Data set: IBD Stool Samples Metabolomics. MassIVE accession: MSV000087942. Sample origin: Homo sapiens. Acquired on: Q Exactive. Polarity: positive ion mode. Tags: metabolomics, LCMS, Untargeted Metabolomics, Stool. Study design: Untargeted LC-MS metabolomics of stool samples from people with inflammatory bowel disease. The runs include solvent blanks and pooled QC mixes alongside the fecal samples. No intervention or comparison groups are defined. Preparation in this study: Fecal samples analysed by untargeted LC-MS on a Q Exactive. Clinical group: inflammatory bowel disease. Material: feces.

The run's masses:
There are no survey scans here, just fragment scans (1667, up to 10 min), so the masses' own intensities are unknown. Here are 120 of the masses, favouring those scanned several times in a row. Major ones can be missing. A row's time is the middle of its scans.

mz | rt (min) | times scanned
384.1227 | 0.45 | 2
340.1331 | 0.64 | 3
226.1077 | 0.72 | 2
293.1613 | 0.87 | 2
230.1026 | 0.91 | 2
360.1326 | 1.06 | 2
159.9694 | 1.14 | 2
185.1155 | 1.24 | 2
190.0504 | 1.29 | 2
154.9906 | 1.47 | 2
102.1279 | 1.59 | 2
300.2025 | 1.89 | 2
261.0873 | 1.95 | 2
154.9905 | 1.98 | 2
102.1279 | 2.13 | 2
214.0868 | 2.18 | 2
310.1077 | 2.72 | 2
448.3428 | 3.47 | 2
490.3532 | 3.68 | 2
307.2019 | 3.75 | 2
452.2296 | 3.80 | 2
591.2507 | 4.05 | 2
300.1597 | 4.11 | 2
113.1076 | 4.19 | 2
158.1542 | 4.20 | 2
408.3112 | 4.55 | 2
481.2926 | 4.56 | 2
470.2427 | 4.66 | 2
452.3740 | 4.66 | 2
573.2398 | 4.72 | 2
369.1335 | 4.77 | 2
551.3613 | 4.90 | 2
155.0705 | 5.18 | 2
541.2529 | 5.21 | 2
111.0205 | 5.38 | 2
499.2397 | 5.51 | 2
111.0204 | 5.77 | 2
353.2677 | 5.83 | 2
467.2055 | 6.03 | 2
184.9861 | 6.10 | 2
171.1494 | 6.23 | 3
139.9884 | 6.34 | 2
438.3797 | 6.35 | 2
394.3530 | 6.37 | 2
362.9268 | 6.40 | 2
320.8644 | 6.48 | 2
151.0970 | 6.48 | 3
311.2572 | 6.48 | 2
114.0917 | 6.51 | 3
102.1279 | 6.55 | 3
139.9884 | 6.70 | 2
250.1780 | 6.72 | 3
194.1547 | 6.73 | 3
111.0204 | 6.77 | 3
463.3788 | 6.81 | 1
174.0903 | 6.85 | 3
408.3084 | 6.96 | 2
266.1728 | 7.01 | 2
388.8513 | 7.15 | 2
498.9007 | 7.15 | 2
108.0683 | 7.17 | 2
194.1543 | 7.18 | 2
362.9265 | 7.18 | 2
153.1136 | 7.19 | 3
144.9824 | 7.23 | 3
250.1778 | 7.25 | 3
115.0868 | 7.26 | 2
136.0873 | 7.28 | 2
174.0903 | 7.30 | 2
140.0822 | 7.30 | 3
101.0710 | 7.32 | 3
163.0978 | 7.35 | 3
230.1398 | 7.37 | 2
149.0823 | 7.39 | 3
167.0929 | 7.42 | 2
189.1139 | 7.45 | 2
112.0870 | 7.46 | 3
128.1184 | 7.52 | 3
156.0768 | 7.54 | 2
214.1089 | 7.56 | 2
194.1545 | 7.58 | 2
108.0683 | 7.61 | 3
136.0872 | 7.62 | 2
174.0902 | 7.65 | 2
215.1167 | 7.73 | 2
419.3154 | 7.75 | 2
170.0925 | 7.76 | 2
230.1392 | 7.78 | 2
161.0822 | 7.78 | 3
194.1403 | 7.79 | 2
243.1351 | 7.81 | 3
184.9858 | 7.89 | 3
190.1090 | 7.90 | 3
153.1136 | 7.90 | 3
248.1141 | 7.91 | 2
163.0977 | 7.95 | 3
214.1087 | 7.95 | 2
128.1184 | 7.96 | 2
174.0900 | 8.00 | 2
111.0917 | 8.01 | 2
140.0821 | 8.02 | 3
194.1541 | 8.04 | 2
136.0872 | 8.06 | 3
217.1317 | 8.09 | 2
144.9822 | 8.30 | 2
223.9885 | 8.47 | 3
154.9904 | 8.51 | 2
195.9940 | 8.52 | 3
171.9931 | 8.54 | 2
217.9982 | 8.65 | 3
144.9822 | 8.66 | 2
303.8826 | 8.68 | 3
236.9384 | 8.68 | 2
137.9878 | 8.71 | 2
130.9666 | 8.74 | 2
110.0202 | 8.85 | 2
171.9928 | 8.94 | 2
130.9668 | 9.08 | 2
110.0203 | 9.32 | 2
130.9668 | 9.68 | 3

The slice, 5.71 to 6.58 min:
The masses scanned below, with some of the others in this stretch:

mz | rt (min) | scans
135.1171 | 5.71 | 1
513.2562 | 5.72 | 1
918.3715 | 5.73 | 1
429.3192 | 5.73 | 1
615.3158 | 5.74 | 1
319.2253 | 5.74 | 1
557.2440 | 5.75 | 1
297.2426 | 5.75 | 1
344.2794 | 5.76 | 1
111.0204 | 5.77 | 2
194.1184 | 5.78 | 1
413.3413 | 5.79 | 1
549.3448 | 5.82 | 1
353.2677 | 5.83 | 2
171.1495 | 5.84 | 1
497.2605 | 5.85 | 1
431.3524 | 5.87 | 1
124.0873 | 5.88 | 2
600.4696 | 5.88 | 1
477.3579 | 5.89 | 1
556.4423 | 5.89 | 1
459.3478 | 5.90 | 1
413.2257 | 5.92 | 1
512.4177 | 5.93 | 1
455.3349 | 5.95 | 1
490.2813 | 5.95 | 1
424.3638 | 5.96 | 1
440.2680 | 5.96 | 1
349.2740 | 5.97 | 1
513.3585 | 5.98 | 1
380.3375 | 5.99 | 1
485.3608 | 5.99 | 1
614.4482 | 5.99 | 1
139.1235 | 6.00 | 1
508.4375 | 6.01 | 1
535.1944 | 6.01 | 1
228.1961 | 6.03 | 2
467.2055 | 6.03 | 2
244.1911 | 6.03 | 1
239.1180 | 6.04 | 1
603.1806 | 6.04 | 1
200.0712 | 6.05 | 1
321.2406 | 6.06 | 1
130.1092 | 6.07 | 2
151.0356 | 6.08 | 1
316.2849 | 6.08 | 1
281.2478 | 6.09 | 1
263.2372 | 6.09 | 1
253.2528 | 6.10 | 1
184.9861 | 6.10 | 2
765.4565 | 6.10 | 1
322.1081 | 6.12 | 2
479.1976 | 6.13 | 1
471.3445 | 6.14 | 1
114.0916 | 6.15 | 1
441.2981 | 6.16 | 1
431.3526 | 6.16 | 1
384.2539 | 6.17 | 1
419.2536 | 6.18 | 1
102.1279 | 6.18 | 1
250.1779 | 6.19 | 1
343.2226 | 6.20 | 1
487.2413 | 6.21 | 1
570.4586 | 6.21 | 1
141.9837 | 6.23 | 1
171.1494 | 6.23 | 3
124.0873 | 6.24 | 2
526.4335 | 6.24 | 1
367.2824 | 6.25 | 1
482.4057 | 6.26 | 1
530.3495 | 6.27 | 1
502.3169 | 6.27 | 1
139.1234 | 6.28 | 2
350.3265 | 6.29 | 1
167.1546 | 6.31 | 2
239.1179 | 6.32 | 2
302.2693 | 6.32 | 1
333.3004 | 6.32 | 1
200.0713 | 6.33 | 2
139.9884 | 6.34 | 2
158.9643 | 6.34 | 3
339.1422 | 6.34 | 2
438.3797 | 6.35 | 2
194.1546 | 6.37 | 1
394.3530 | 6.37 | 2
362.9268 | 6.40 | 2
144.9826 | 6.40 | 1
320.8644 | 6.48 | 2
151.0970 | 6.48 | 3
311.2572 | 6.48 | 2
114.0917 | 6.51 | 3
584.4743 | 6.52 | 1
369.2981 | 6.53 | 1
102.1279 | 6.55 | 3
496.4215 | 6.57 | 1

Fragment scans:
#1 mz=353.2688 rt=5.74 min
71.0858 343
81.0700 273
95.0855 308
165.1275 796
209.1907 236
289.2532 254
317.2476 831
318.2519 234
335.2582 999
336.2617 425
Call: Likely formula C21H36O4 ([M+H]+, ion C21H37O4+).
Fragment ions:
m/z 71.0858 C5H11+
m/z 81.0700 C6H9+
m/z 95.0855 C7H11+
m/z 165.1275 C11H17O+ (loss of C10H20O3)
m/z 209.1907 C14H25O+ (loss of C7H12O3)
m/z 289.2532 C20H33O+ (loss of CH2O2 + H2O)
m/z 317.2476 C21H33O2+ (loss of 2 H2O)
m/z 335.2582 C21H35O3+ (loss of H2O)

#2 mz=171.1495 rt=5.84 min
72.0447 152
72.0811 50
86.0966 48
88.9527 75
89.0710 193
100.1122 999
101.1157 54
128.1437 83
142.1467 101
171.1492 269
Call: Likely formula C9H18N2O ([M+H]+, ion C9H19N2O+).
Fragment ions:
m/z 72.0447 C3H6NO+ (loss of C6H13N)
m/z 72.0811 C4H10N+ (loss of C5H9NO)
m/z 86.0966 C5H12N+ (loss of C4H7NO)
m/z 89.0710 C3H9N2O+ (loss of C6H10)
m/z 100.1122 C6H14N+ (loss of C3H5NO)
m/z 128.1437 C8H18N+ (loss of HNCO)
m/z 171.1492 C9H19N2O+ (precursor)
Chance of each structure for C9H18N2O [M+H]+:
3-amino-N-cyclohexylpropanamide, NCCC(=O)NC1CCCCC1, p=0.04
1-Cyclohexyl-3-ethylurea, CCNC(=O)NC1CCCCC1, p=0.04
2-amino-N-cyclohexylpropanamide, CC(N)C(=O)NC1CCCCC1, p=0.03
not listed, p=0.89

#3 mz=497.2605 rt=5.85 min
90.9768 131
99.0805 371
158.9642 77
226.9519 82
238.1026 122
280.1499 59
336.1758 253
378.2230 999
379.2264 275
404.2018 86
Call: Tentatively C=CCC(O)CCn1c(-c2ccc(F)cc2)c(-c2ccccc2)c(C(=O)Nc2ccccc2)c1C(C)C or a related isomer (C32H33FN2O2, [M+H]+).
Fragment ions:
m/z 99.0805 C6H11O+
m/z 238.1026 C16H13FN+
m/z 280.1499 C19H19FN+
Chance of each structure for C32H33FN2O2 [M+H]+:
C=CCC(O)CCn1c(-c2ccc(F)cc2)c(-c2ccccc2)c(C(=O)Nc2ccccc2)c1C(C)C, p=0.06
CC(=O)CCCCn1c(-c2ccc(F)cc2)c(-c2ccccc2)c(C(=O)Nc2ccccc2)c1C(C)C (in silico), p=0.04
not listed, p=0.90

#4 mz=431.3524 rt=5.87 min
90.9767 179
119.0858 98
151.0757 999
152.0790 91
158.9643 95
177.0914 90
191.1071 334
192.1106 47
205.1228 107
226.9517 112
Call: Likely formula C28H46O3 ([M+H]+, ion C28H47O3+). Likely class: Prenol lipids.
Fragment ions:
m/z 119.0858 C9H11+
m/z 151.0757 C9H11O2+
m/z 177.0914 C11H13O2+
m/z 191.1071 C12H15O2+
m/z 205.1228 C13H17O2+

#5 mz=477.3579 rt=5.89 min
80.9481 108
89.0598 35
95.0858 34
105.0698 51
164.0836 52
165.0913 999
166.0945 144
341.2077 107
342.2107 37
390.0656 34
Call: Likely formula C29H48O5 ([M+H]+, ion C29H49O5+). Likely class: Prenol lipids.
Fragment ions:
m/z 105.0698 C8H9+
m/z 165.0913 C10H13O2+
Chance of each structure for C29H48O5 [M+H]+:
Cc1c(C)c2c(c(C)c1O)CCC(C)(CCCC(C)CCCC(C)(O)CCCC(C)C(=O)O)O2 (in silico), p=0.15
CC1=C(C)C(=O)C(CCC(C)(O)CCCC(C)CCCC(C)CCCC(C)C(=O)O)=C(C)C1=O, p=0.07
not listed, p=0.78

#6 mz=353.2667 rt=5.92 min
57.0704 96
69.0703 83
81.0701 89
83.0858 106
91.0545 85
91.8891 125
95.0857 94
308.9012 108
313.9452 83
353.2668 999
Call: Likely formula C19H38O4 ([M+Na]+, ion C19H38NaO4+). This ion alone may not settle the call.
Fragment ions:
m/z 57.0704 C4H9+
m/z 69.0703 C5H9+
m/z 81.0701 C6H9+
m/z 83.0858 C6H11+
m/z 91.0545 C7H7+
m/z 95.0857 C7H11+
m/z 353.2668 C19H38NaO4+ (precursor)

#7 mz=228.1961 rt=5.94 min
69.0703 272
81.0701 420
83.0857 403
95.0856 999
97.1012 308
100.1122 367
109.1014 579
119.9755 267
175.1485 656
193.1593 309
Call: Ion formula C13H26NO2+; adduct and structure open. Likely class: Fatty Acyls.
Fragment ions:
m/z 69.0703 C5H9+ (loss of C8H17NO2)
m/z 81.0701 C6H9+ (loss of C7H17NO2)
m/z 83.0857 C6H11+ (loss of C7H15NO2)
m/z 95.0856 C7H11+ (loss of C6H15NO2)
m/z 97.1012 C7H13+ (loss of C6H13NO2)
m/z 100.1122 C6H14N+ (loss of C7H12O2)
m/z 109.1014 C8H13+ (loss of C5H13NO2)
m/z 175.1485 C13H19+ (loss of 2 H2O + NH3)
m/z 193.1593 C13H21O+ (loss of H2O + NH3)

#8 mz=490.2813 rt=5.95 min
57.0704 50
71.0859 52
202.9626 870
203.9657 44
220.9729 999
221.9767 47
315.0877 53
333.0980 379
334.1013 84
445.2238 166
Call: Precursor loses C2H7N to 445.2238. Small ions: 71.0859 C5H11+. Candidate ion formulas, none certain: C22H45NNaO7S+, score 0.10. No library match.

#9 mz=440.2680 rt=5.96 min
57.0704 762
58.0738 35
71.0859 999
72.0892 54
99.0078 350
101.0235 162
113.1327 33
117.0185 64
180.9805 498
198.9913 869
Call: Level 2: Docusate | C20H38O7S | [M+NH4]+ | CCCCC(CC)COC(=O)CC(C(=O)OCC(CC)CCCC)S(=O)(=O)O.
Fragment ions:
m/z 57.0704 C4H9+ from *CCCC
m/z 71.0859 C5H11+
m/z 99.0078 C4H3O3+
m/z 101.0235 C4H5O3+
m/z 117.0185 C4H5O4+
m/z 180.9805 C4H5O6S+
m/z 198.9913 C4H7O7S+

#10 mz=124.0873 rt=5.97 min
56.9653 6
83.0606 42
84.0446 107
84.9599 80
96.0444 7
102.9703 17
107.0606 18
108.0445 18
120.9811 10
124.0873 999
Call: Ion formula probably C6H10N3+. This spectrum alone may not be enough to confirm it.

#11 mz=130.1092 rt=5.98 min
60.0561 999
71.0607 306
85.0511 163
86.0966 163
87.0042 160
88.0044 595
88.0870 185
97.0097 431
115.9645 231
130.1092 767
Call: Ion formula probably C4H12N5+.

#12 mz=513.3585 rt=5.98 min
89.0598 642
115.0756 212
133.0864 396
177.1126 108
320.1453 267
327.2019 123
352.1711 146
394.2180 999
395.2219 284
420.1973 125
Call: Small ions: 133.0864 C6H13O3+, 115.0756 C6H11O2+, 89.0598 C4H9O2+. Possible markers: 133.0864 (polyethylene glycol unit), 89.0598 (polyethylene glycol unit). Formula: undetermined. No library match.

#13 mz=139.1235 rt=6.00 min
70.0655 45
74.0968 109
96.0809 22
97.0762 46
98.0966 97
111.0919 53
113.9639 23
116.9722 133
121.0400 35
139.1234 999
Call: Ion formula probably C8H15N2+. This scan alone may not settle the call.
Fragment ions:
m/z 70.0655 C4H8N+ (loss of C4H7N)
m/z 74.0968 C4H12N+ (loss of C4H3N)
m/z 96.0809 C6H10N+ (loss of C2H5N)
m/z 97.0762 C5H9N2+ (loss of C3H6)
m/z 98.0966 C6H12N+ (loss of C2H3N)
m/z 111.0919 C6H11N2+ (loss of C2H4)
m/z 139.1234 C8H15N2+ (precursor)

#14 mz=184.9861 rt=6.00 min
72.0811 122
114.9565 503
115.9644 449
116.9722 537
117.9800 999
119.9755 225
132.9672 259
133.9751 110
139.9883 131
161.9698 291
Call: Likely inorganic or metal-containing ion. This scan alone may not settle the call.

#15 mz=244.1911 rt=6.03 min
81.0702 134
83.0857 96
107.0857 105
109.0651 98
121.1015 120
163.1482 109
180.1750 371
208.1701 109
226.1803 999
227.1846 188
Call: Likely formula C13H25NO3 ([M+H]+, ion C13H26NO3+). Likely class: Fatty Acyls.
Fragment ions:
m/z 81.0702 C6H9+ (loss of C7H17NO3)
m/z 83.0857 C6H11+ (loss of C7H15NO3)
m/z 107.0857 C8H11+
m/z 109.0651 C7H9O+
m/z 121.1015 C9H13+
m/z 163.1482 C12H19+
m/z 180.1750 C12H22N+ (loss of CH2O2 + H2O)
m/z 208.1701 C13H22NO+ (loss of 2 H2O)
m/z 226.1803 C13H24NO2+ (loss of H2O)
Chance of each structure for C13H25NO3 [M+H]+:
13-amino-13-oxotridecanoic acid, NC(=O)CCCCCCCCCCCC(=O)O (in silico), p=0.21
not listed, p=0.79

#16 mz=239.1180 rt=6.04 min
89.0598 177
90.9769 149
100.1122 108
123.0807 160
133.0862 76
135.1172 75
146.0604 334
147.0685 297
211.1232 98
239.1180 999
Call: Ion formula probably C15H15N2O+. This spectrum alone may not be enough to confirm it.
Fragment ions:
m/z 123.0807 C8H11O+ (loss of C7H4N2)
m/z 146.0604 C9H8NO+ (loss of C6H7N)
m/z 147.0685 C9H9NO+•
m/z 211.1232 C14H15N2+ (loss of CO)
m/z 239.1180 C15H15N2O+ (precursor)

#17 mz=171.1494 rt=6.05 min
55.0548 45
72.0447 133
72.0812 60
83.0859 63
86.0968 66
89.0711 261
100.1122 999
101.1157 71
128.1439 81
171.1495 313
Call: Likely formula C9H18N2O ([M+H]+, ion C9H19N2O+).
Fragment ions:
m/z 55.0548 C4H7+ (loss of C5H12N2O)
m/z 72.0447 C3H6NO+ (loss of C6H13N)
m/z 72.0812 C4H10N+ (loss of C5H9NO)
m/z 83.0859 C6H11+ (loss of C3H8N2O)
m/z 86.0968 C5H12N+ (loss of C4H7NO)
m/z 89.0711 C3H9N2O+ (loss of C6H10)
m/z 100.1122 C6H14N+ (loss of C3H5NO)
m/z 128.1439 C8H18N+ (loss of HNCO)
m/z 171.1495 C9H19N2O+ (precursor)
Chance of each structure for C9H18N2O [M+H]+:
3-amino-N-cyclohexylpropanamide, NCCC(=O)NC1CCCCC1, p=0.04
1-Cyclohexyl-3-ethylurea, CCNC(=O)NC1CCCCC1, p=0.04
2-amino-N-cyclohexylpropanamide, CC(N)C(=O)NC1CCCCC1, p=0.03
not listed, p=0.89

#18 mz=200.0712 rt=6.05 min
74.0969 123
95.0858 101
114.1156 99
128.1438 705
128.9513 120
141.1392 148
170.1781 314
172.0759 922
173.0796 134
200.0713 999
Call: Ion formula probably C12H10NO2+. This spectrum alone may not be enough to confirm it.

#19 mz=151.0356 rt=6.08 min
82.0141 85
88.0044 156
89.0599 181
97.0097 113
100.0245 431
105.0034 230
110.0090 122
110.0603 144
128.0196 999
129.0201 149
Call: Reads as magnesium adduct ion (MgC5H7N2O2+). This scan alone may not settle the call.

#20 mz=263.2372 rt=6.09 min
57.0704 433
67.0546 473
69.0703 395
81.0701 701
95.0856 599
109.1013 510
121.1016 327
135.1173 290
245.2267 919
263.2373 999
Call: Ion formula C18H31O+; adduct and structure open.
Fragment ions:
m/z 57.0704 C4H9+
m/z 67.0546 C5H7+ (loss of C13H24O)
m/z 69.0703 C5H9+ (loss of C13H22O)
m/z 81.0701 C6H9+ (loss of C12H22O)
m/z 95.0856 C7H11+ (loss of C11H20O)
m/z 109.1013 C8H13+ (loss of C10H18O)
m/z 121.1016 C9H13+ (loss of C9H18O)
m/z 135.1173 C10H15+ (loss of C8H16O)
m/z 245.2267 C18H29+ (loss of H2O)
m/z 263.2373 C18H31O+ (precursor)

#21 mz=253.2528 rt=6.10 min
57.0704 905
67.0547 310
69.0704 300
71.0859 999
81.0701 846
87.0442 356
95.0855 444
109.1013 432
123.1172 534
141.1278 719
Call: Ion formula C17H33O+; adduct and structure open. Likely class: Fatty Acyls.
Fragment ions:
m/z 57.0704 C4H9+ (loss of C13H24O)
m/z 67.0547 C5H7+ (loss of C12H26O)
m/z 69.0704 C5H9+ (loss of C12H24O)
m/z 71.0859 C5H11+ (loss of C12H22O)
m/z 81.0701 C6H9+ (loss of C11H24O)
m/z 95.0855 C7H11+ (loss of C10H22O)
m/z 109.1013 C8H13+ (loss of C9H20O)
m/z 123.1172 C9H15+ (loss of C8H18O)
m/z 141.1278 C9H17O+ (loss of C8H16)

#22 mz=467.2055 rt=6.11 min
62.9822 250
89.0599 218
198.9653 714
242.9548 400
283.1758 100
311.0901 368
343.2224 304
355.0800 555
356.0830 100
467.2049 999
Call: Appears at about the same time as scan 9, and the two masses fit one molecule, C20H38O7S, as [M+NH4]+ there and [M+2Na-H]+ here. From this scan alone: Small ions: 89.0599 C4H9O2+. Possible markers: 89.0599 (polyethylene glycol unit). Formula: undetermined. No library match.

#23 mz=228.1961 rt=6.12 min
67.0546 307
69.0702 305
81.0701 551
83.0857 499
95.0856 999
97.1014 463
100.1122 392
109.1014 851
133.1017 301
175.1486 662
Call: Ion formula C13H26NO2+; adduct and structure open. Likely class: Fatty Acyls.
Fragment ions:
m/z 67.0546 C5H7+ (loss of C8H19NO2)
m/z 69.0702 C5H9+ (loss of C8H17NO2)
m/z 81.0701 C6H9+ (loss of C7H17NO2)
m/z 83.0857 C6H11+ (loss of C7H15NO2)
m/z 95.0856 C7H11+ (loss of C6H15NO2)
m/z 97.1014 C7H13+ (loss of C6H13NO2)
m/z 100.1122 C6H14N+ (loss of C7H12O2)
m/z 109.1014 C8H13+ (loss of C5H13NO2)
m/z 133.1017 C10H13+
m/z 175.1486 C13H19+ (loss of 2 H2O + NH3)

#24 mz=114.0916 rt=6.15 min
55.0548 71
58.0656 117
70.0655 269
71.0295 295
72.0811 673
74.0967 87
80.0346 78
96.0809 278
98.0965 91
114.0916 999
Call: Likely formula C6H11NO ([M+H]+, ion C6H12NO+).
Fragment ions:
m/z 55.0548 C4H7+ (loss of C2H5NO)
m/z 58.0656 C3H8N+ (loss of C3H4O)
m/z 70.0655 C4H8N+ (loss of C2H4O)
m/z 72.0811 C4H10N+ (loss of C2H2O)
m/z 96.0809 C6H10N+ (loss of H2O)
m/z 114.0916 C6H12NO+ (precursor)
Chance of each structure for C6H11NO [M+H]+:
3-iminohexan-2-one, CCCC(=N)C(C)=O, p=0.08
2-Acetylpyrrolidine, CC(=O)C1CCCN1, p=0.05
5-iminohexan-2-one, CC(=N)CCC(C)=O, p=0.03
not listed, p=0.84

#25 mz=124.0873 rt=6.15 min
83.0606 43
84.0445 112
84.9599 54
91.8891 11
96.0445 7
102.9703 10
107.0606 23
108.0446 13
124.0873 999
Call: Ion formula probably C6H10N3+.

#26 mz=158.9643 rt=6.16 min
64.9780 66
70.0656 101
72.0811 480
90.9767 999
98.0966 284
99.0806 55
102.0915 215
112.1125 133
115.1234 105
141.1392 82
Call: Formula: undetermined. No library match.

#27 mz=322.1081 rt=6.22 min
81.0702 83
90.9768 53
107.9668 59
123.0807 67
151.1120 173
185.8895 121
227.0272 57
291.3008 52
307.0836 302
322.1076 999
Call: Small ions: 123.0807 C8H11O+, 81.0702 C6H9+. Formula: undetermined. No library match.

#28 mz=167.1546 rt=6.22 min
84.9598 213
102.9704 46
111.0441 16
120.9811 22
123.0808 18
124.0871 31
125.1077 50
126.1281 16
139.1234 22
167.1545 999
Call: Ion formula probably C10H19N2+. This spectrum alone may not be enough to confirm it.

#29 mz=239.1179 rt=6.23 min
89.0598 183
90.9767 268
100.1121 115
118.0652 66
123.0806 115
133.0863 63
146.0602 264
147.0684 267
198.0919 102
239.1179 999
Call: Ion formula probably C15H15N2O+. This spectrum alone may not be enough to confirm it.

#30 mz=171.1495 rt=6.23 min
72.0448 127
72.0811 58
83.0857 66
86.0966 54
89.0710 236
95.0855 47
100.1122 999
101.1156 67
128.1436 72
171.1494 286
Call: Likely formula C9H18N2O ([M+H]+, ion C9H19N2O+).
Fragment ions:
m/z 72.0448 C3H6NO+ (loss of C6H13N)
m/z 72.0811 C4H10N+ (loss of C5H9NO)
m/z 83.0857 C6H11+ (loss of C3H8N2O)
m/z 86.0966 C5H12N+ (loss of C4H7NO)
m/z 89.0710 C3H9N2O+ (loss of C6H10)
m/z 95.0855 C7H11+ (loss of C2H8N2O)
m/z 100.1122 C6H14N+ (loss of C3H5NO)
m/z 128.1436 C8H18N+ (loss of HNCO)
m/z 171.1494 C9H19N2O+ (precursor)
Chance of each structure for C9H18N2O [M+H]+:
2-amino-N-cyclohexylpropanamide, CC(N)C(=O)NC1CCCCC1, p=0.21
not listed, p=0.79

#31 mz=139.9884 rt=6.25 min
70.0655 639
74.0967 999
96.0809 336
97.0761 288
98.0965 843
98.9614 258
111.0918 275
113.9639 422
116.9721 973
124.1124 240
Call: Likely inorganic or metal-containing ion. This scan alone may not settle the call.

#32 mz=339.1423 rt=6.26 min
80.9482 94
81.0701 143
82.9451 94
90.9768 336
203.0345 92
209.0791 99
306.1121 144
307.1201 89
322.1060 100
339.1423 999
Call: Small ions: 81.0701 C6H9+. Formula: undetermined. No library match.

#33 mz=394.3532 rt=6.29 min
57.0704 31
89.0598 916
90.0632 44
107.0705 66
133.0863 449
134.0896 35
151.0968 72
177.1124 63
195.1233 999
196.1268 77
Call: Likely formula C21H44O5 ([M+NH4]+, ion C21H48NO5+). Likely class: Organooxygen compounds.
Fragment ions:
m/z 107.0705 C4H11O3+
m/z 151.0968 C6H15O4+
m/z 195.1233 C8H19O5+ (loss of C13H29N)
Chance of each structure for C21H44O5 [M+NH4]+:
2-[2-[2-(2-tridecoxyethoxy)ethoxy]ethoxy]ethanol, CCCCCCCCCCCCCOCCOCCOCCOCCO, p=0.13
2-[2-[2-(2-tridecan-7-yloxyethoxy)ethoxy]ethoxy]ethanol, CCCCCCC(CCCCCC)OCCOCCOCCOCCO, p=0.06
CCCCCCCCCCCC(C)OCCOCCOCCOCCO (in silico), p=0.04
not listed, p=0.77

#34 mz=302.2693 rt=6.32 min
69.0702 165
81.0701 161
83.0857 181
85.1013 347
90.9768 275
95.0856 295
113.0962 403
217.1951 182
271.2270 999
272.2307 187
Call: Likely formula C17H32O3 ([M+NH4]+, ion C17H36NO3+).
Fragment ions:
m/z 69.0702 C5H9+
m/z 81.0701 C6H9+
m/z 83.0857 C6H11+
m/z 85.1013 C6H13+
m/z 95.0856 C7H11+
m/z 113.0962 C7H13O+ (loss of C10H23NO2)
m/z 217.1951 C16H25+
m/z 271.2270 C16H31O3+ (loss of CH5N)
Chance of each structure for C17H32O3 [M+NH4]+:
methyl 10-oxohexadecanoate, CCCCCCC(=O)CCCCCCCCC(=O)OC (in silico), p=0.11
not listed, p=0.89

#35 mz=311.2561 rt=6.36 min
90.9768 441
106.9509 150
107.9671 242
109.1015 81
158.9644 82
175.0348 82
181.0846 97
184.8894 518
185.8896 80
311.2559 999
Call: Ion formula C17H36NaO3+; adduct and structure open. This ion alone may not settle the call. Much of the strong signal is not assigned to this ion.

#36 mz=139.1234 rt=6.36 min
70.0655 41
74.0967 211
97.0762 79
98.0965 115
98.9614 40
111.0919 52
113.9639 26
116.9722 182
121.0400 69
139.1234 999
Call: Ion formula probably C8H15N2+. This scan alone may not settle the call.
Fragment ions:
m/z 70.0655 C4H8N+ (loss of C4H7N)
m/z 74.0967 C4H12N+ (loss of C4H3N)
m/z 97.0762 C5H9N2+ (loss of C3H6)
m/z 98.0965 C6H12N+ (loss of C2H3N)
m/z 111.0919 C6H11N2+ (loss of C2H4)
m/z 139.1234 C8H15N2+ (precursor)

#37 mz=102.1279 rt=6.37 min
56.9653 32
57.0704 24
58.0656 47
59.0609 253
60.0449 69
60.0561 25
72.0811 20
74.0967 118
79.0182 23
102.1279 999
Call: Ion formula C6H16N+; adduct and structure open.

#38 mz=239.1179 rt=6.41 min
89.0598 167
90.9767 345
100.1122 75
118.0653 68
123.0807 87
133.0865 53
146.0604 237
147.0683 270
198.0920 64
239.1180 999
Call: Ion formula probably C15H15N2O+. This spectrum alone may not be enough to confirm it.
Fragment ions:
m/z 118.0653 C8H8N+ (loss of C7H7NO)
m/z 123.0807 C8H11O+ (loss of C7H4N2)
m/z 146.0604 C9H8NO+ (loss of C6H7N)
m/z 147.0683 C9H9NO+•
m/z 198.0920 C13H12NO+ (loss of C2H3N)
m/z 239.1180 C15H15N2O+ (precursor)

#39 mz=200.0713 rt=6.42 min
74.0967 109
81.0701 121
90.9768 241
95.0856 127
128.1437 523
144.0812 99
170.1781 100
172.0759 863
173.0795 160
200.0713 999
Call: Precursor loses CO to 172.0759. Small ions: 144.0812 C10H10N+. Formula: undetermined. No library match.

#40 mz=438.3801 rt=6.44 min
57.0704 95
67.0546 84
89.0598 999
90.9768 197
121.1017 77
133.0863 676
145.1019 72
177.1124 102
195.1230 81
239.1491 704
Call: Likely formula C23H48O6 ([M+NH4]+, ion C23H52NO6+).
Fragment ions:
m/z 57.0704 C4H9+
m/z 67.0546 C5H7+
m/z 121.1017 C9H13+
m/z 145.1019 C11H13+
m/z 195.1230 C8H19O5+
m/z 239.1491 C10H23O6+ (loss of C13H29N)
Chance of each structure for C23H48O6 [M+NH4]+:
2-[2-[2-[2-(2-tridecoxyethoxy)ethoxy]ethoxy]ethoxy]ethanol, CCCCCCCCCCCCCOCCOCCOCCOCCOCCO, p=0.13
CCCCCCCCCCCC(C)OCCOCCOCCOCCOCCO (in silico), p=0.08
CCCCCCCC(CCCCC)OCCOCCOCCOCCOCCO, p=0.03
not listed, p=0.76

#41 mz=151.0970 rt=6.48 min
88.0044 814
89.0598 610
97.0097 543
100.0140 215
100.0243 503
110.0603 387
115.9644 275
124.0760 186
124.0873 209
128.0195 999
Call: Ion formula C6H15O4+; adduct and structure open. This scan alone may not settle the call. Much of the strong signal is not assigned to this ion.

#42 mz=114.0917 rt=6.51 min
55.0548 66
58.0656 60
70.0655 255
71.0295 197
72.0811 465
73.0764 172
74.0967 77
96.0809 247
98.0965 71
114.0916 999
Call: Ion formula C6H12NO+; adduct and structure open.
Fragment ions:
m/z 55.0548 C4H7+ (loss of C2H5NO)
m/z 58.0656 C3H8N+ (loss of C3H4O)
m/z 70.0655 C4H8N+ (loss of C2H4O)
m/z 72.0811 C4H10N+ (loss of C2H2O)
m/z 96.0809 C6H10N+ (loss of H2O)
m/z 114.0916 C6H12NO+ (precursor)

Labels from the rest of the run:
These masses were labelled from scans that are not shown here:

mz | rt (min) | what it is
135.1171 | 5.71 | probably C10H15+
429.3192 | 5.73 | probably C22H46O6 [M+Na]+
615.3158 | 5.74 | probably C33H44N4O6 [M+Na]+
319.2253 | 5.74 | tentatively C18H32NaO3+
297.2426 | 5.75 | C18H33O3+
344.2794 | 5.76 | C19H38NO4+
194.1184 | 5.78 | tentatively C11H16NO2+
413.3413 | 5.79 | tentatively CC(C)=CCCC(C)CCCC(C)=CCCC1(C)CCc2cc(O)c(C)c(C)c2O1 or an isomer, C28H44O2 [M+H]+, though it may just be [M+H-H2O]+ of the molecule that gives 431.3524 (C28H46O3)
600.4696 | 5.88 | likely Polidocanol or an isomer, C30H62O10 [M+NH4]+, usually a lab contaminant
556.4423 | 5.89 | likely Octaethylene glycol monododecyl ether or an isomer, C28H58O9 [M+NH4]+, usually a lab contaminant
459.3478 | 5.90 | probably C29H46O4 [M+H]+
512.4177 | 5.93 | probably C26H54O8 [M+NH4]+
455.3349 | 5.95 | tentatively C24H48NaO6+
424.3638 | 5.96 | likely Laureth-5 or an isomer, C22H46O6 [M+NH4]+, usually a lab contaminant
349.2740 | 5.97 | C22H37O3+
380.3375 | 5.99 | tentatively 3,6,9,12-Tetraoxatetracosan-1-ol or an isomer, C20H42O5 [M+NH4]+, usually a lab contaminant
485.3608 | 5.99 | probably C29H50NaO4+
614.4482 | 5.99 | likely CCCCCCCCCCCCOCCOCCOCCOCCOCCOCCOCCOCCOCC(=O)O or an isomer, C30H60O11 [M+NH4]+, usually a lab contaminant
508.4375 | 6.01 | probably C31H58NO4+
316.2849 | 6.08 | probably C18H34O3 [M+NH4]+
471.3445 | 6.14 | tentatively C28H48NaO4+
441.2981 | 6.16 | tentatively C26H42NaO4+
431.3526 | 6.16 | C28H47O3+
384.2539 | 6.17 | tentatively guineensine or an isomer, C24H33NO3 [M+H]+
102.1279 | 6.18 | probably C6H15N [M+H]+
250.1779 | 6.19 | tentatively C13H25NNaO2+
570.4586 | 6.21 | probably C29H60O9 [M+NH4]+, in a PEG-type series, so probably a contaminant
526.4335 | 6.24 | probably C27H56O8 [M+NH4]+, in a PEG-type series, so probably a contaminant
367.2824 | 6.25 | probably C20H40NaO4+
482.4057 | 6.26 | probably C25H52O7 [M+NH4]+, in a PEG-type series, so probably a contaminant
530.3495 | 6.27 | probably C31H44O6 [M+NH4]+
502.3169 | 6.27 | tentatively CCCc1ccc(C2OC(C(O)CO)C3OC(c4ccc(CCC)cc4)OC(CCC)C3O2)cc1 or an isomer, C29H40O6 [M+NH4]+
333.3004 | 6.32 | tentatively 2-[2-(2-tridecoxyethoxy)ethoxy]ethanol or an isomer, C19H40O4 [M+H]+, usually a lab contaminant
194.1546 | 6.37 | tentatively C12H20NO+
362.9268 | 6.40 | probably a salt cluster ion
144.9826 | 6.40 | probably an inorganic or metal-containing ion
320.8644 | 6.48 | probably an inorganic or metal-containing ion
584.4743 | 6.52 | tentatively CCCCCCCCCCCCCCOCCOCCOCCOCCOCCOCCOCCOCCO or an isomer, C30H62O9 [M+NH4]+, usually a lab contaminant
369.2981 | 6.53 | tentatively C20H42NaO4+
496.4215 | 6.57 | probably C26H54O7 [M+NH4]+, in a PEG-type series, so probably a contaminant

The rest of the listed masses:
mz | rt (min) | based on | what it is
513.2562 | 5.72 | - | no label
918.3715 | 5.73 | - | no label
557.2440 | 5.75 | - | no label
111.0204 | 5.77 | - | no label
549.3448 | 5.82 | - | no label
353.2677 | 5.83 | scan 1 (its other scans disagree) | probably C21H36O4 [M+H]+
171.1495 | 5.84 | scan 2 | probably C9H18N2O [M+H]+
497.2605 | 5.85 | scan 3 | tentatively C=CCC(O)CCn1c(-c2ccc(F)cc2)c(-c2ccccc2)c(C(=O)Nc2ccccc2)c1C(C)C or an isomer, C32H33FN2O2 [M+H]+
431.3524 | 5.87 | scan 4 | probably C28H46O3 [M+H]+
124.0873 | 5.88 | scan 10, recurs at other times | tentatively C6H10N3+ (perhaps background, or a peak's tail)
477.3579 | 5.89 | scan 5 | probably C29H48O5 [M+H]+
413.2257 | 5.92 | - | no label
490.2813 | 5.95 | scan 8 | no label
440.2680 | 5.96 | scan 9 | putatively Docusate, C20H38O7S [M+NH4]+, usually a lab contaminant
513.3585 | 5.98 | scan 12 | no label
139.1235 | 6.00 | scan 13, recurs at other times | tentatively C8H15N2+ (perhaps background, or a peak's tail)
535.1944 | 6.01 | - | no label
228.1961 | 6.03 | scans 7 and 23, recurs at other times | C13H26NO2+ (perhaps background, or a peak's tail)
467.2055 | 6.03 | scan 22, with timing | probably [M+2Na-H]+ of the molecule that gives 440.2680 (putatively Docusate), usually a lab contaminant
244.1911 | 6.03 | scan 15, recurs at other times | probably C13H25NO3 [M+H]+ (perhaps background, or a peak's tail)
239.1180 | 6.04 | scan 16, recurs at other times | tentatively C15H15N2O+ (perhaps background, or a peak's tail)
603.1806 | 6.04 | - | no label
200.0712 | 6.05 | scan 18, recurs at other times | tentatively C12H10NO2+ (perhaps background, or a peak's tail)
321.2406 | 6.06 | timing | probably [M+Na]+ of the molecule that gives 316.2849 (C18H34O3)
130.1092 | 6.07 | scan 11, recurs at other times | tentatively C4H12N5+ (perhaps background, or a peak's tail)
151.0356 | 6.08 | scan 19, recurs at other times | probably a magnesium adduct ion (perhaps background, or a peak's tail)
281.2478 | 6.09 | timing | probably [M+H-H2O]+ of the molecule that gives 316.2849 (C18H34O3)
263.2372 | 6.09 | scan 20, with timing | probably [M+H-2H2O]+ of the molecule that gives 316.2849 (C18H34O3)
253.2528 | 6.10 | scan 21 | C17H33O+
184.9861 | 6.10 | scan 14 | probably an inorganic or metal-containing ion
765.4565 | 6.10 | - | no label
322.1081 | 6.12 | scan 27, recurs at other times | no label (perhaps background, or a peak's tail)
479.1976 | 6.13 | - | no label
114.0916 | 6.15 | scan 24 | probably C6H11NO [M+H]+
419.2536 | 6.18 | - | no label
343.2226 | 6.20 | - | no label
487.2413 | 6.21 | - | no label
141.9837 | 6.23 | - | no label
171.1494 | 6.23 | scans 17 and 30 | probably C9H18N2O [M+H]+
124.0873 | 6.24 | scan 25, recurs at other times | tentatively C6H10N3+ (perhaps background, or a peak's tail)
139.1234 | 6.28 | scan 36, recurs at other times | tentatively C8H15N2+ (perhaps background, or a peak's tail)
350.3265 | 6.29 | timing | probably [M+NH4]+ of the molecule that gives 333.3004 (tentatively 2-[2-(2-tridecoxyethoxy)ethoxy]ethanol or an isomer), usually a lab contaminant
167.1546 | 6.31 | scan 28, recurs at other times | tentatively C10H19N2+ (perhaps background, or a peak's tail)
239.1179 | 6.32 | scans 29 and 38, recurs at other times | tentatively C15H15N2O+ (perhaps background, or a peak's tail)
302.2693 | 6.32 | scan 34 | probably C17H32O3 [M+NH4]+
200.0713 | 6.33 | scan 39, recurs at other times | no label (perhaps background, or a peak's tail)
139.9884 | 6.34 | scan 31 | probably an inorganic or metal-containing ion
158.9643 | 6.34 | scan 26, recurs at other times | no label (perhaps background, or a peak's tail)
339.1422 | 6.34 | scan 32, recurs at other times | no label (perhaps background, or a peak's tail)
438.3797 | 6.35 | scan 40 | probably C23H48O6 [M+NH4]+, in a PEG-type series, so probably a contaminant
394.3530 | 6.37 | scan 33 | probably C21H44O5 [M+NH4]+, in a PEG-type series, so probably a contaminant
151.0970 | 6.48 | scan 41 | probably C6H15O4+ (the spectrum may be mixed)
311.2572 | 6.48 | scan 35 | probably C17H36NaO3+ (the spectrum may be mixed)
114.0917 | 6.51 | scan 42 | C6H12NO+
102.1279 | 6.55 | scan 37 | probably C6H16N+

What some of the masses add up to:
- At 5.96 min, 2 masses probably come from one molecule, putatively Docusate (C20H38O7S), usually a lab contaminant: 440.2680 [M+NH4]+ and 467.2055 [M+2Na-H]+.
- At 6.08 min, 4 masses probably come from one molecule, C18H34O3: 316.2849 [M+NH4]+, 321.2406 [M+Na]+, 281.2478 [M+H-H2O]+ and 263.2372 [M+H-2H2O]+.
- At 6.32 min, 2 masses probably come from one molecule, tentatively 2-[2-(2-tridecoxyethoxy)ethoxy]ethanol or an isomer (C19H40O4), usually a lab contaminant: 333.3004 [M+H]+ and 350.3265 [M+NH4]+.